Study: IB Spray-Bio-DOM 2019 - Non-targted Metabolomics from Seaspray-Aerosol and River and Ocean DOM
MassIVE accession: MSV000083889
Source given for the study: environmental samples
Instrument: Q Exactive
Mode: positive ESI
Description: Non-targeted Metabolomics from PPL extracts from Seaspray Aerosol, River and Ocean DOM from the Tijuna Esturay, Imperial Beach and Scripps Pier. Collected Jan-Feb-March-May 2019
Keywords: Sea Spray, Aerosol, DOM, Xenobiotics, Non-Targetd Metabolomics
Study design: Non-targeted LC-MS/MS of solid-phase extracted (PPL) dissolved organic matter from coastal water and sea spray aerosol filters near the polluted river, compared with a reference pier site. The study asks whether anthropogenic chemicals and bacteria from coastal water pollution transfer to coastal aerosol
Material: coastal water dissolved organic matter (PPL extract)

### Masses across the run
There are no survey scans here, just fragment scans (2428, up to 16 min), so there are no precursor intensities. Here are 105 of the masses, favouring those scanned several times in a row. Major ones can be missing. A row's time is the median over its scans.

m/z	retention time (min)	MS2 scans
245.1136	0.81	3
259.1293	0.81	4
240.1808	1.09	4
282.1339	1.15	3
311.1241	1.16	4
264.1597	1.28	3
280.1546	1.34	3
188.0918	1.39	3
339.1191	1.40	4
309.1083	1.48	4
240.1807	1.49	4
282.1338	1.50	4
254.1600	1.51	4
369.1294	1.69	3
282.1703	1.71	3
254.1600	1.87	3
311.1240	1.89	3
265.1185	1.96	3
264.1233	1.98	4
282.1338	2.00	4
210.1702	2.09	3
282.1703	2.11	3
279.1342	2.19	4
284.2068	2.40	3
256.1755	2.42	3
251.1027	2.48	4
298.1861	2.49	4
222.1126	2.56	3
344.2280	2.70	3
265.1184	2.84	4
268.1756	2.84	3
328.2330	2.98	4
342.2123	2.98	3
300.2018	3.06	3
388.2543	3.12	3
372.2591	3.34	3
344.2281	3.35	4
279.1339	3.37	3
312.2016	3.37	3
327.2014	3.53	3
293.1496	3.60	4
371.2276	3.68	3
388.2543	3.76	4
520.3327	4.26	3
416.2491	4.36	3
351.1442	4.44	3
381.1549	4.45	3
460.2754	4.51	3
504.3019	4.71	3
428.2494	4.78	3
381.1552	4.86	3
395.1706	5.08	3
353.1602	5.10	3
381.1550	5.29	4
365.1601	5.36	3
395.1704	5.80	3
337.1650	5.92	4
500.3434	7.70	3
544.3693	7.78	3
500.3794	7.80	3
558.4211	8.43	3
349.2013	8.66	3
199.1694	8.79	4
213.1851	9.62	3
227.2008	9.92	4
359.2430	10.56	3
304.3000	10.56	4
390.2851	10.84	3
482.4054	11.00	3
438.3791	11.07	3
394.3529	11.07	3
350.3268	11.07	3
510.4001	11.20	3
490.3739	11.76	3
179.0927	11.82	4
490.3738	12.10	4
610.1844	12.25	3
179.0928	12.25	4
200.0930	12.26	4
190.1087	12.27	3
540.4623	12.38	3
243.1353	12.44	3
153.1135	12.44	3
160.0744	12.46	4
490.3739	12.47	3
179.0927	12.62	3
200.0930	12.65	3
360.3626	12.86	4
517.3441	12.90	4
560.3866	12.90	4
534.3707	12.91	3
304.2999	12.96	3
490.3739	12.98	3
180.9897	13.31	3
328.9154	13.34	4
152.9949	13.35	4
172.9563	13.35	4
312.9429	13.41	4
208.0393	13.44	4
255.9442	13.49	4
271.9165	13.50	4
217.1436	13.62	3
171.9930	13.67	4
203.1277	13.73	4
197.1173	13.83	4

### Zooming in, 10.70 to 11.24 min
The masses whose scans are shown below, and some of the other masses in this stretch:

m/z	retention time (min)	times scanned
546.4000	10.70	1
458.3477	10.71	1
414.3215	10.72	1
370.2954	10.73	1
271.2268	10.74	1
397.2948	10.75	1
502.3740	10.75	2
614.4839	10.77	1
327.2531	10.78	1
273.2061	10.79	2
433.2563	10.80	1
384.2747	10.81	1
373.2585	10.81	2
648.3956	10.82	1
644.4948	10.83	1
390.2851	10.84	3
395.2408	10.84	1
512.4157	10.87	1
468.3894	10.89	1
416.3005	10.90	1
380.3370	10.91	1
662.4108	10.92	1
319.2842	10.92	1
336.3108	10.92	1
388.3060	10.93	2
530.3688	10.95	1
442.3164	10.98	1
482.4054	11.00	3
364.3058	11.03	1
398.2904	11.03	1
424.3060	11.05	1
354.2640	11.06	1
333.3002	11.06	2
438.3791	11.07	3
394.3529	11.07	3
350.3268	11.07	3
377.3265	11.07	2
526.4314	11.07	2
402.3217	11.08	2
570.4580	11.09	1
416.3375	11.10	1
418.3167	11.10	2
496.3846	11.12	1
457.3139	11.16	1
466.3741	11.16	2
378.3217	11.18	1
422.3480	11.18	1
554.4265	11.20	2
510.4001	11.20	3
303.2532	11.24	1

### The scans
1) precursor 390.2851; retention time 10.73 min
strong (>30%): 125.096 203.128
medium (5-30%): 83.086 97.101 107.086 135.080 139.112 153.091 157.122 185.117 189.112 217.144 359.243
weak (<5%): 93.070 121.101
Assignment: Composition C20H40NO6+; not identified further. (p = 1.00). Likely class: Fatty Acyls.
Annotated peaks:
- 83.086 = C6H11+
- 93.070 = C7H9+
- 97.101 = C7H13+
- 107.086 = C8H11+
- 121.101 = C9H13+
- 125.096 = C8H13O+
- 135.080 = C9H11O+
- 139.112 = C9H15O+
- 153.091 = C9H13O2+
- 157.122 = C9H17O2+
- 185.117 = C10H17O3+
- 189.112 = C9H17O4+
- 203.128 = C10H19O4+
- 217.144 = C11H21O4+
- 359.243 = C19H35O6+

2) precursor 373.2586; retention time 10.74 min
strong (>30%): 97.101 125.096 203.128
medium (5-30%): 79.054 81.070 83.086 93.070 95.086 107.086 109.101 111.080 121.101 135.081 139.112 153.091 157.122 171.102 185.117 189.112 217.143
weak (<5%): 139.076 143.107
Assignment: C20H37O6+; most likely C20H36O6 as [M+H]+. No structure assigned. (p = 0.79). Likely class: Fatty Acyls.
Annotated peaks:
- 79.054 = C6H7+
- 81.070 = C6H9+
- 83.086 = C6H11+
- 93.070 = C7H9+
- 95.086 = C7H11+
- 97.101 = C7H13+
- 107.086 = C8H11+
- 109.101 = C8H13+
- 111.080 = C7H11O+
- 121.101 = C9H13+
- 125.096 = C8H13O+
- 135.081 = C9H11O+
- 139.076 = C8H11O2+
- 139.112 = C9H15O+
- 143.107 = C8H15O2+
- 153.091 = C9H13O2+
- 157.122 = C9H17O2+
- 171.102 = C9H15O3+
- 185.117 = C10H17O3+
- 189.112 = C9H17O4+
- 203.128 = C10H19O4+
- 217.143 = C11H21O4+

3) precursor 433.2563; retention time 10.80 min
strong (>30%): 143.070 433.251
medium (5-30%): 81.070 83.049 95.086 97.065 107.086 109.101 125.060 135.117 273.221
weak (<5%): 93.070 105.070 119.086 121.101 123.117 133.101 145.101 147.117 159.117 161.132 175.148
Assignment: Low-mass fragments fit 161.132 C12H17+, 159.117 C12H15+, 147.117 C11H15+, 145.101 C11H13+, 143.070 C7H11O3+, 135.117 C10H15+, 125.060 C7H9O2+, 123.117 C9H15+, 121.101 C9H13+, 119.086 C9H11+, 109.101 C8H13+, 107.086 C8H11+, 105.070 C8H9+, 97.065 C6H9O+, 95.086 C7H11+, 93.070 C7H9+, 83.049 C5H7O+, 81.070 C6H9+. Formula candidates: C23H38NaO6+ 0.23.

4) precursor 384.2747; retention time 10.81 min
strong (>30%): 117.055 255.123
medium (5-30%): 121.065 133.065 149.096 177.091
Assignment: Composition C21H38NO5+; not identified further. (p = 1.00). Likely class: Benzene and substituted derivatives.
Annotated peaks:
- 117.055 = C5H9O3+
- 121.065 = C8H9O+
- 133.065 = C9H9O+
- 149.096 = C10H13O+
- 177.091 = C11H13O2+
- 255.123 = C13H19O5+

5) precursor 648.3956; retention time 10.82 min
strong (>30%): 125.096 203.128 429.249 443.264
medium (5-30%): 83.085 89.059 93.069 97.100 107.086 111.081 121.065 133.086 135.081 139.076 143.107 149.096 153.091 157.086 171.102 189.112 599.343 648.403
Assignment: C32H58NO12+; most likely C32H54O12 as [M+NH4]+. No structure assigned. (p = 0.99).
Annotated peaks:
- 83.085 = C6H11+
- 89.059 = C4H9O2+
- 107.086 = C8H11+
- 111.081 = C7H11O+
- 121.065 = C8H9O+
- 125.096 = C8H13O+
- 135.081 = C9H11O+
- 139.076 = C8H11O2+
- 143.107 = C8H15O2+
- 149.096 = C10H13O+
- 153.091 = C9H13O2+
- 157.086 = C8H13O3+
- 171.102 = C9H15O3+
- 189.112 = C9H17O4+
- 203.128 = C10H19O4+
- 429.249 = C22H37O8+
- 443.264 = C23H39O8+
- 599.343 = C31H51O11+
- 648.403 = precursor

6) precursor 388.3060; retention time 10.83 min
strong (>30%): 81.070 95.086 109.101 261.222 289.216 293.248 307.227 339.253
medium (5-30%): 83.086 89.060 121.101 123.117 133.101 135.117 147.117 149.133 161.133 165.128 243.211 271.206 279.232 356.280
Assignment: Composition C21H42NO5+; not identified further. (p = 1.00).
Annotated peaks:
- 81.070 = C6H9+
- 83.086 = C6H11+
- 95.086 = C7H11+
- 109.101 = C8H13+
- 121.101 = C9H13+
- 123.117 = C9H15+
- 135.117 = C10H15+
- 147.117 = C11H15+
- 149.133 = C11H17+
- 161.133 = C12H17+
- 165.128 = C11H17O+
- 243.211 = C18H27+
- 261.222 = C18H29O+
- 271.206 = C19H27O+
- 279.232 = C18H31O2+
- 289.216 = C19H29O2+
- 293.248 = C19H33O2+
- 307.227 = C19H31O3+
- 339.253 = C20H35O4+
- 356.280 = C20H38NO4+

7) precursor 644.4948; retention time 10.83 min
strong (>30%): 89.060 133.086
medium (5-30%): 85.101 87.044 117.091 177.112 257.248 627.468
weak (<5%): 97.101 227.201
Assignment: Tentatively CCCCCCCCCCCCOCCOCCOCCOCCOCCOCCOCCOCCOCCOCCO or a related isomer (C32H66O11, [M+NH4]+). (p = 0.66). Likely class: Organooxygen compounds.
Annotated peaks:
- 85.101 = C6H13+
- 87.044 = C4H7O2+
- 89.060 = C4H9O2+
- 97.101 = C7H13+
- 117.091 = C6H13O2+
- 177.112 = C8H17O4+
- 227.201 = C14H27O2+
- 257.248 = C16H33O2+
- 627.468 = C32H67O11+

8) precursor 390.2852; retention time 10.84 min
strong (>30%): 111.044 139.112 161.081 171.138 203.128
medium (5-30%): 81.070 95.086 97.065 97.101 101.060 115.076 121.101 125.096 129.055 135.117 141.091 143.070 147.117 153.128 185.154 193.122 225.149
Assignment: Appears at about the same time as scan 2, and together they fit one molecule, C20H36O6, as [M+H]+ there and [M+NH4]+ here. The ion is then C20H40NO6+.
Annotated peaks:
- 81.070 = C6H9+
- 95.086 = C7H11+
- 97.065 = C6H9O+
- 97.101 = C7H13+
- 101.060 = C5H9O2+
- 111.044 = C6H7O2+
- 115.076 = C6H11O2+
- 121.101 = C9H13+
- 125.096 = C8H13O+
- 129.055 = C6H9O3+
- 135.117 = C10H15+
- 139.112 = C9H15O+
- 141.091 = C8H13O2+
- 143.070 = C7H11O3+
- 147.117 = C11H15+
- 153.128 = C10H17O+
- 161.081 = C7H13O4+
- 171.138 = C10H19O2+
- 185.154 = C11H21O2+
- 193.122 = C12H17O2+
- 203.128 = C10H19O4+

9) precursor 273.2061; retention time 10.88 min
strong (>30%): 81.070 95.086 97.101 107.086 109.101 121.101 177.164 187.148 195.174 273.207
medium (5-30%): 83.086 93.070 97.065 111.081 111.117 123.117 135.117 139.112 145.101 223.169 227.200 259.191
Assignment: C15H29O4+; most likely C15H28O4 as [M+H]+. No structure assigned. (p = 0.95). Likely class: Fatty Acyls.
Chance of each structure for C15H28O4 [M+H]+:
- 14-methoxy-14-oxotetradecanoic acid, COC(=O)CCCCCCCCCCCCC(=O)O (0.43)
- Pentadecanedioic acid, O=C(O)CCCCCCCCCCCCCC(=O)O (0.06)
- something else (0.51)
Annotated peaks:
- 81.070 = C6H9+
- 83.086 = C6H11+
- 93.070 = C7H9+
- 95.086 = C7H11+
- 97.065 = C6H9O+
- 97.101 = C7H13+
- 107.086 = C8H11+
- 109.101 = C8H13+
- 111.081 = C7H11O+
- 111.117 = C8H15+
- 121.101 = C9H13+
- 123.117 = C9H15+
- 135.117 = C10H15+
- 139.112 = C9H15O+
- 145.101 = C11H13+
- 177.164 = C13H21+
- 187.148 = C14H19+
- 195.174 = C13H23O+
- 223.169 = C14H23O2+
- 227.200 = C14H27O2+
- 259.191 = C14H27O4+
- 273.207 = precursor

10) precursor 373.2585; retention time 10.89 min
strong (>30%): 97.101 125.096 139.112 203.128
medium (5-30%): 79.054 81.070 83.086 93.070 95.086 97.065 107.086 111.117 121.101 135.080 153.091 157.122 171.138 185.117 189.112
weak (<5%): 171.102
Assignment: C20H37O6+; most likely C20H36O6 as [M+H]+. No structure assigned. (p = 1.00). Likely class: Fatty Acyls.
Annotated peaks:
- 79.054 = C6H7+
- 81.070 = C6H9+
- 83.086 = C6H11+
- 93.070 = C7H9+
- 95.086 = C7H11+
- 97.065 = C6H9O+
- 97.101 = C7H13+
- 107.086 = C8H11+
- 111.117 = C8H15+
- 121.101 = C9H13+
- 125.096 = C8H13O+
- 135.080 = C9H11O+
- 139.112 = C9H15O+
- 153.091 = C9H13O2+
- 157.122 = C9H17O2+
- 171.102 = C9H15O3+
- 171.138 = C10H19O2+
- 185.117 = C10H17O3+
- 189.112 = C9H17O4+
- 203.128 = C10H19O4+

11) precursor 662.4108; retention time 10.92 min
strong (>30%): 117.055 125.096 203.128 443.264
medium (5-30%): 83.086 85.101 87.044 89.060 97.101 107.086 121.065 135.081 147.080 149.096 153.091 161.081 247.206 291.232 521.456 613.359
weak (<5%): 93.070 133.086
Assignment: C33H60NO12+; most likely C33H56O12 as [M+NH4]+. No structure assigned. (p = 0.94).
Chance of each structure for C33H56O12 [M+NH4]+:
- COC(=O)CCCCCCCC(=O)OCC(COC(=O)CCCCCCCC(=O)OC)OC(=O)CCCCCCCC(=O)OC (in silico) (0.17)
- something else (0.83)
Annotated peaks:
- 83.086 = C6H11+
- 85.101 = C6H13+
- 87.044 = C4H7O2+
- 89.060 = C4H9O2+
- 93.070 = C7H9+
- 97.101 = C7H13+
- 107.086 = C8H11+
- 117.055 = C5H9O3+
- 121.065 = C8H9O+
- 125.096 = C8H13O+
- 135.081 = C9H11O+
- 147.080 = C10H11O+
- 149.096 = C10H13O+
- 153.091 = C9H13O2+
- 161.081 = C7H13O4+
- 203.128 = C10H19O4+
- 247.206 = C17H27O+
- 291.232 = C19H31O2+
- 443.264 = C23H39O8+
- 613.359 = C32H53O11+

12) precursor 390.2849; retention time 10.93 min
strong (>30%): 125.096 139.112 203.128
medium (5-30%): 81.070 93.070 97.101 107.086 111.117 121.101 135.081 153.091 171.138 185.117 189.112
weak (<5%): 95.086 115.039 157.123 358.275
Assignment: Appears at about the same time as scan 2, and together they fit one molecule, C20H36O6, as [M+H]+ there and [M+NH4]+ here. So this ion is probably C20H40NO6+.
Annotated peaks:
- 81.070 = C6H9+
- 93.070 = C7H9+
- 95.086 = C7H11+
- 97.101 = C7H13+
- 107.086 = C8H11+
- 111.117 = C8H15+
- 115.039 = C5H7O3+
- 121.101 = C9H13+
- 125.096 = C8H13O+
- 135.081 = C9H11O+
- 139.112 = C9H15O+
- 153.091 = C9H13O2+
- 157.123 = C9H17O2+
- 171.138 = C10H19O2+
- 185.117 = C10H17O3+
- 189.112 = C9H17O4+
- 203.128 = C10H19O4+

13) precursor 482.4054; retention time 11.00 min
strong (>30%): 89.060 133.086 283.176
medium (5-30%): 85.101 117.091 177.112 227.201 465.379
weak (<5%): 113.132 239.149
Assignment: C25H56NO7+; most likely C25H52O7 as [M+NH4]+. No structure assigned. (p = 0.99). Likely class: Organooxygen compounds.
Annotated peaks:
- 85.101 = C6H13+
- 113.132 = C8H17+
- 117.091 = C6H13O2+
- 227.201 = C14H27O2+
- 239.149 = C10H23O6+
- 283.176 = C12H27O7+
- 465.379 = C25H53O7+

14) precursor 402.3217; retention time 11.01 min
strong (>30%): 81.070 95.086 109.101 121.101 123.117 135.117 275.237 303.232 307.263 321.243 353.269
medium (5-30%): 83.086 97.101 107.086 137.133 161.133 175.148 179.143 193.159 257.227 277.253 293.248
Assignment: Composition C22H44NO5+; not identified further. (p = 1.00).
Annotated peaks:
- 81.070 = C6H9+
- 83.086 = C6H11+
- 95.086 = C7H11+
- 97.101 = C7H13+
- 107.086 = C8H11+
- 109.101 = C8H13+
- 121.101 = C9H13+
- 123.117 = C9H15+
- 135.117 = C10H15+
- 137.133 = C10H17+
- 161.133 = C12H17+
- 175.148 = C13H19+
- 179.143 = C12H19O+
- 193.159 = C13H21O+
- 257.227 = C19H29+
- 275.237 = C19H31O+
- 277.253 = C19H33O+
- 293.248 = C19H33O2+
- 303.232 = C20H31O2+
- 307.263 = C20H35O2+
- 321.243 = C20H33O3+
- 353.269 = C21H37O4+

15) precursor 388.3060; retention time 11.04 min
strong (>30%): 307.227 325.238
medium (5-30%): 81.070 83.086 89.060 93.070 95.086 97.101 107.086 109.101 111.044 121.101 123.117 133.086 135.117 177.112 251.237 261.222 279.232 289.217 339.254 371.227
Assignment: C21H42NO5+; most likely C21H38O5 as [M+NH4]+. No structure assigned. (p = 0.97).
Annotated peaks:
- 81.070 = C6H9+
- 83.086 = C6H11+
- 93.070 = C7H9+
- 95.086 = C7H11+
- 97.101 = C7H13+
- 107.086 = C8H11+
- 109.101 = C8H13+
- 111.044 = C6H7O2+
- 121.101 = C9H13+
- 123.117 = C9H15+
- 135.117 = C10H15+
- 251.237 = C17H31O+
- 261.222 = C18H29O+
- 279.232 = C18H31O2+
- 289.217 = C19H29O2+
- 307.227 = C19H31O3+
- 325.238 = C19H33O4+
- 339.254 = C20H35O4+

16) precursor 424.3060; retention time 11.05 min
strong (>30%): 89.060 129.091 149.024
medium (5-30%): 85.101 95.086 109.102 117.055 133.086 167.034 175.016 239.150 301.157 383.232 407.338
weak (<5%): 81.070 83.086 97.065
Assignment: Composition C24H42NO5+; not identified further. (p = 0.91).
Annotated peaks:
- 81.070 = C6H9+
- 83.086 = C6H11+
- 85.101 = C6H13+
- 95.086 = C7H11+
- 97.065 = C6H9O+
- 109.102 = C8H13+
- 117.055 = C5H9O3+
- 129.091 = C7H13O2+
- 149.024 = C8H5O3+
- 167.034 = C8H7O4+

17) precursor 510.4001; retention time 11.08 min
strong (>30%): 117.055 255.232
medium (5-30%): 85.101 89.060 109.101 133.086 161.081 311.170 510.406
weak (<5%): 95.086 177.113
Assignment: C26H56NO8+; most likely C26H52O8 as [M+NH4]+. No structure assigned. (p = 0.96).
Chance of each structure for C26H52O8 [M+NH4]+:
- CCCCCCCCCCCCCC(=O)OCCOCCOCCOCCOCCOCCO (0.10)
- something else (0.90)
Annotated peaks:
- 85.101 = C6H13+
- 89.060 = C4H9O2+
- 95.086 = C7H11+
- 109.101 = C8H13+
- 117.055 = C5H9O3+
- 161.081 = C7H13O4+
- 177.113 = C8H17O4+
- 255.232 = C16H31O2+
- 311.170 = C13H27O8+
- 510.406 = precursor

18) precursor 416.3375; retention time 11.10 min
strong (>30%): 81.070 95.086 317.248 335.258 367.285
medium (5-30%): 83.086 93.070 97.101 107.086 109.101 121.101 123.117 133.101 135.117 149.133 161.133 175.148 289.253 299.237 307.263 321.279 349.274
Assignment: Composition C23H46NO5+; not identified further. (p = 1.00).
Annotated peaks:
- 81.070 = C6H9+
- 83.086 = C6H11+
- 93.070 = C7H9+
- 95.086 = C7H11+
- 97.101 = C7H13+
- 107.086 = C8H11+
- 109.101 = C8H13+
- 121.101 = C9H13+
- 123.117 = C9H15+
- 135.117 = C10H15+
- 149.133 = C11H17+
- 161.133 = C12H17+
- 175.148 = C13H19+
- 289.253 = C20H33O+
- 299.237 = C21H31O+
- 307.263 = C20H35O2+
- 317.248 = C21H33O2+
- 321.279 = C21H37O2+
- 335.258 = C21H35O3+
- 349.274 = C22H37O3+
- 367.285 = C22H39O4+

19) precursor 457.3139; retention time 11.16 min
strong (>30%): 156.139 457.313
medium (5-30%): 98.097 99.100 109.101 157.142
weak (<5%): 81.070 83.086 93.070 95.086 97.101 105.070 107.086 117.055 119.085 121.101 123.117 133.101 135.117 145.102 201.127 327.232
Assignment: Composition C23H46NaO7+; not identified further. Another ion of the same compound would help confirm this.

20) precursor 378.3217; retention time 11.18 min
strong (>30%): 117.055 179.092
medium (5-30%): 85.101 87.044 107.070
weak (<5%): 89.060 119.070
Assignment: Tentatively methyl 2-[2-(2-tridecoxyethoxy)ethoxy]acetate, CCCCCCCCCCCCCOCCOCCOCC(=O)OC or a related isomer (C20H40O5, [M+NH4]+). (p = 0.54).
Annotated peaks:
- 85.101 = C6H13+
- 87.044 = C4H7O2+
- 107.070 = C4H11O3+
- 117.055 = C5H9O3+
- 119.070 = C5H11O3+
- 179.092 = C7H15O5+

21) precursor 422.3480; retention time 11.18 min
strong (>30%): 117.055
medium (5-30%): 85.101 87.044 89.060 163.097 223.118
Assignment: Tentatively methyl 2-[2-[2-(2-tridecoxyethoxy)ethoxy]ethoxy]acetate, CCCCCCCCCCCCCOCCOCCOCCOCC(=O)OC or a related isomer (C22H44O6, [M+NH4]+). (p = 0.62). Likely class: Carboxylic acids and derivatives.
Annotated peaks:
- 85.101 = C6H13+
- 87.044 = C4H7O2+
- 117.055 = C5H9O3+
- 163.097 = C7H15O4+
- 223.118 = C9H19O6+

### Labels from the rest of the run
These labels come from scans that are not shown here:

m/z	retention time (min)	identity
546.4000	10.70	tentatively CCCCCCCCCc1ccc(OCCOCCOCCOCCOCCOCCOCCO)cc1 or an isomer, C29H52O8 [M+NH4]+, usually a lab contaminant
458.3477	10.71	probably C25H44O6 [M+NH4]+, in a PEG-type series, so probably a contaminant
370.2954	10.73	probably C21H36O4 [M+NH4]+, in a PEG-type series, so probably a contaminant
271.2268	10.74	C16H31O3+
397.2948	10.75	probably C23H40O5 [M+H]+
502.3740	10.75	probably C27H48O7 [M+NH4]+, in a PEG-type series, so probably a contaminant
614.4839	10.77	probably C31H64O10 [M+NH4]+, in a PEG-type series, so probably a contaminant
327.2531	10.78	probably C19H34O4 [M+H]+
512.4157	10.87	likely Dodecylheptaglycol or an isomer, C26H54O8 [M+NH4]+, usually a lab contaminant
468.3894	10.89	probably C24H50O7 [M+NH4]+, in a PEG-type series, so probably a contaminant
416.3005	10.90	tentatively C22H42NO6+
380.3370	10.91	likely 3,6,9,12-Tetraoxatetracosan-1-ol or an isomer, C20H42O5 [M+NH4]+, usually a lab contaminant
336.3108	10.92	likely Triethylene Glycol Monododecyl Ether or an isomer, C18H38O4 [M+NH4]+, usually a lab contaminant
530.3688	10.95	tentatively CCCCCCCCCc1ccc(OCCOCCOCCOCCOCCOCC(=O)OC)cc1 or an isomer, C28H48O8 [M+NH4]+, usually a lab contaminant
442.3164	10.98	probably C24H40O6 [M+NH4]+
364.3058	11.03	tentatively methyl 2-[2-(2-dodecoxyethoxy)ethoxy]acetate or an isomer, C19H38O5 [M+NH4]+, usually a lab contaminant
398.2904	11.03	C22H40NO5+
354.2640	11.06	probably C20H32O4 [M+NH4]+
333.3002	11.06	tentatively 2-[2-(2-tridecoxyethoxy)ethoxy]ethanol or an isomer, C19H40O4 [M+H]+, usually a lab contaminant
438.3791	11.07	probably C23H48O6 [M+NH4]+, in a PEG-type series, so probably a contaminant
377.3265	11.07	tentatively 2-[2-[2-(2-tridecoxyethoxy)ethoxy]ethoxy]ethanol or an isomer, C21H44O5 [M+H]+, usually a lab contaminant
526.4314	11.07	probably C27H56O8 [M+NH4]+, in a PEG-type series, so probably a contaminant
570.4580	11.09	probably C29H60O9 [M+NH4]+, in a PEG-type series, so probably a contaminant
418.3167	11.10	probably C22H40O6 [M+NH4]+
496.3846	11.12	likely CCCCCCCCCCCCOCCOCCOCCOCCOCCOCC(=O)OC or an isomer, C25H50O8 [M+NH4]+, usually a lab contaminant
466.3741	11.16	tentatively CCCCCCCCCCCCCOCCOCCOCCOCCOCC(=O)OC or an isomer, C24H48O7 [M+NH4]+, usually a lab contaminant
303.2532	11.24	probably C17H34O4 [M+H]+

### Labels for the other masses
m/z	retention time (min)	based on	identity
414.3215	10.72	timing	probably [M+NH4]+ of the molecule that gives 397.2948 (C23H40O5)
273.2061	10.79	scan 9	probably C15H28O4 [M+H]+
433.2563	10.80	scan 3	no label
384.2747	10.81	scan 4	C21H38NO5+
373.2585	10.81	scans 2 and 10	probably C20H36O6 [M+H]+
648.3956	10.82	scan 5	probably C32H54O12 [M+NH4]+
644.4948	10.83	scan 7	tentatively CCCCCCCCCCCCOCCOCCOCCOCCOCCOCCOCCOCCOCCOCCO or an isomer, C32H66O11 [M+NH4]+, usually a lab contaminant
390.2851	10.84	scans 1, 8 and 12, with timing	probably [M+NH4]+ of the molecule that gives 373.2585 (C20H36O6)
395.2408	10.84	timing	probably [M+Na]+ of the molecule that gives 373.2585 (C20H36O6)
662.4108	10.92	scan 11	probably C33H56O12 [M+NH4]+
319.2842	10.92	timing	probably [M+H]+ of the molecule that gives 336.3108 (likely Triethylene Glycol Monododecyl Ether or an isomer), usually a lab contaminant
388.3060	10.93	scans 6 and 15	probably C21H38O5 [M+NH4]+
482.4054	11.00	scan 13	probably C25H52O7 [M+NH4]+, in a PEG-type series, so probably a contaminant
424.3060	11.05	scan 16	C24H42NO5+
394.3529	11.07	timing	probably [M+NH4]+ of the molecule that gives 377.3265 (C21H44O5), usually a lab contaminant
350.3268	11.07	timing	probably [M+NH4]+ of the molecule that gives 333.3002 (tentatively 2-[2-(2-tridecoxyethoxy)ethoxy]ethanol or an isomer), usually a lab contaminant
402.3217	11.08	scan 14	C22H44NO5+
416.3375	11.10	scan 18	C23H46NO5+
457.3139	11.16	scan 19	probably C23H46NaO7+
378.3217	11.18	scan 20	tentatively methyl 2-[2-(2-tridecoxyethoxy)ethoxy]acetate or an isomer, C20H40O5 [M+NH4]+, usually a lab contaminant
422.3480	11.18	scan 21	tentatively methyl 2-[2-[2-(2-tridecoxyethoxy)ethoxy]ethoxy]acetate or an isomer, C22H44O6 [M+NH4]+, usually a lab contaminant
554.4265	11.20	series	probably an ethoxylated polymer, one of a series with steps of C2H4O
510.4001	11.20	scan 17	probably C26H52O8 [M+NH4]+, in a PEG-type series, so probably a contaminant

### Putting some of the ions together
- At 10.75 min, 2 masses probably come from one molecule, C23H40O5: 397.2948 [M+H]+ and 414.3215 [M+NH4]+.
- At 10.81 min, 3 masses probably come from one molecule, C20H36O6: 373.2585 [M+H]+, 395.2408 [M+Na]+ and 390.2851 [M+NH4]+.
- At 10.92 min, 2 masses probably come from one molecule, likely Triethylene Glycol Monododecyl Ether or an isomer (C18H38O4), usually a lab contaminant: 336.3108 [M+NH4]+ and 319.2842 [M+H]+.
- At 11.06 min, 2 masses probably come from one molecule, tentatively 2-[2-(2-tridecoxyethoxy)ethoxy]ethanol or an isomer (C19H40O4), usually a lab contaminant: 333.3002 [M+H]+ and 350.3268 [M+NH4]+.
- At 11.07 min, 2 masses probably come from one molecule, tentatively 2-[2-[2-(2-tridecoxyethoxy)ethoxy]ethoxy]ethanol or an isomer (C21H44O5), usually a lab contaminant: 377.3265 [M+H]+ and 394.3529 [M+NH4]+.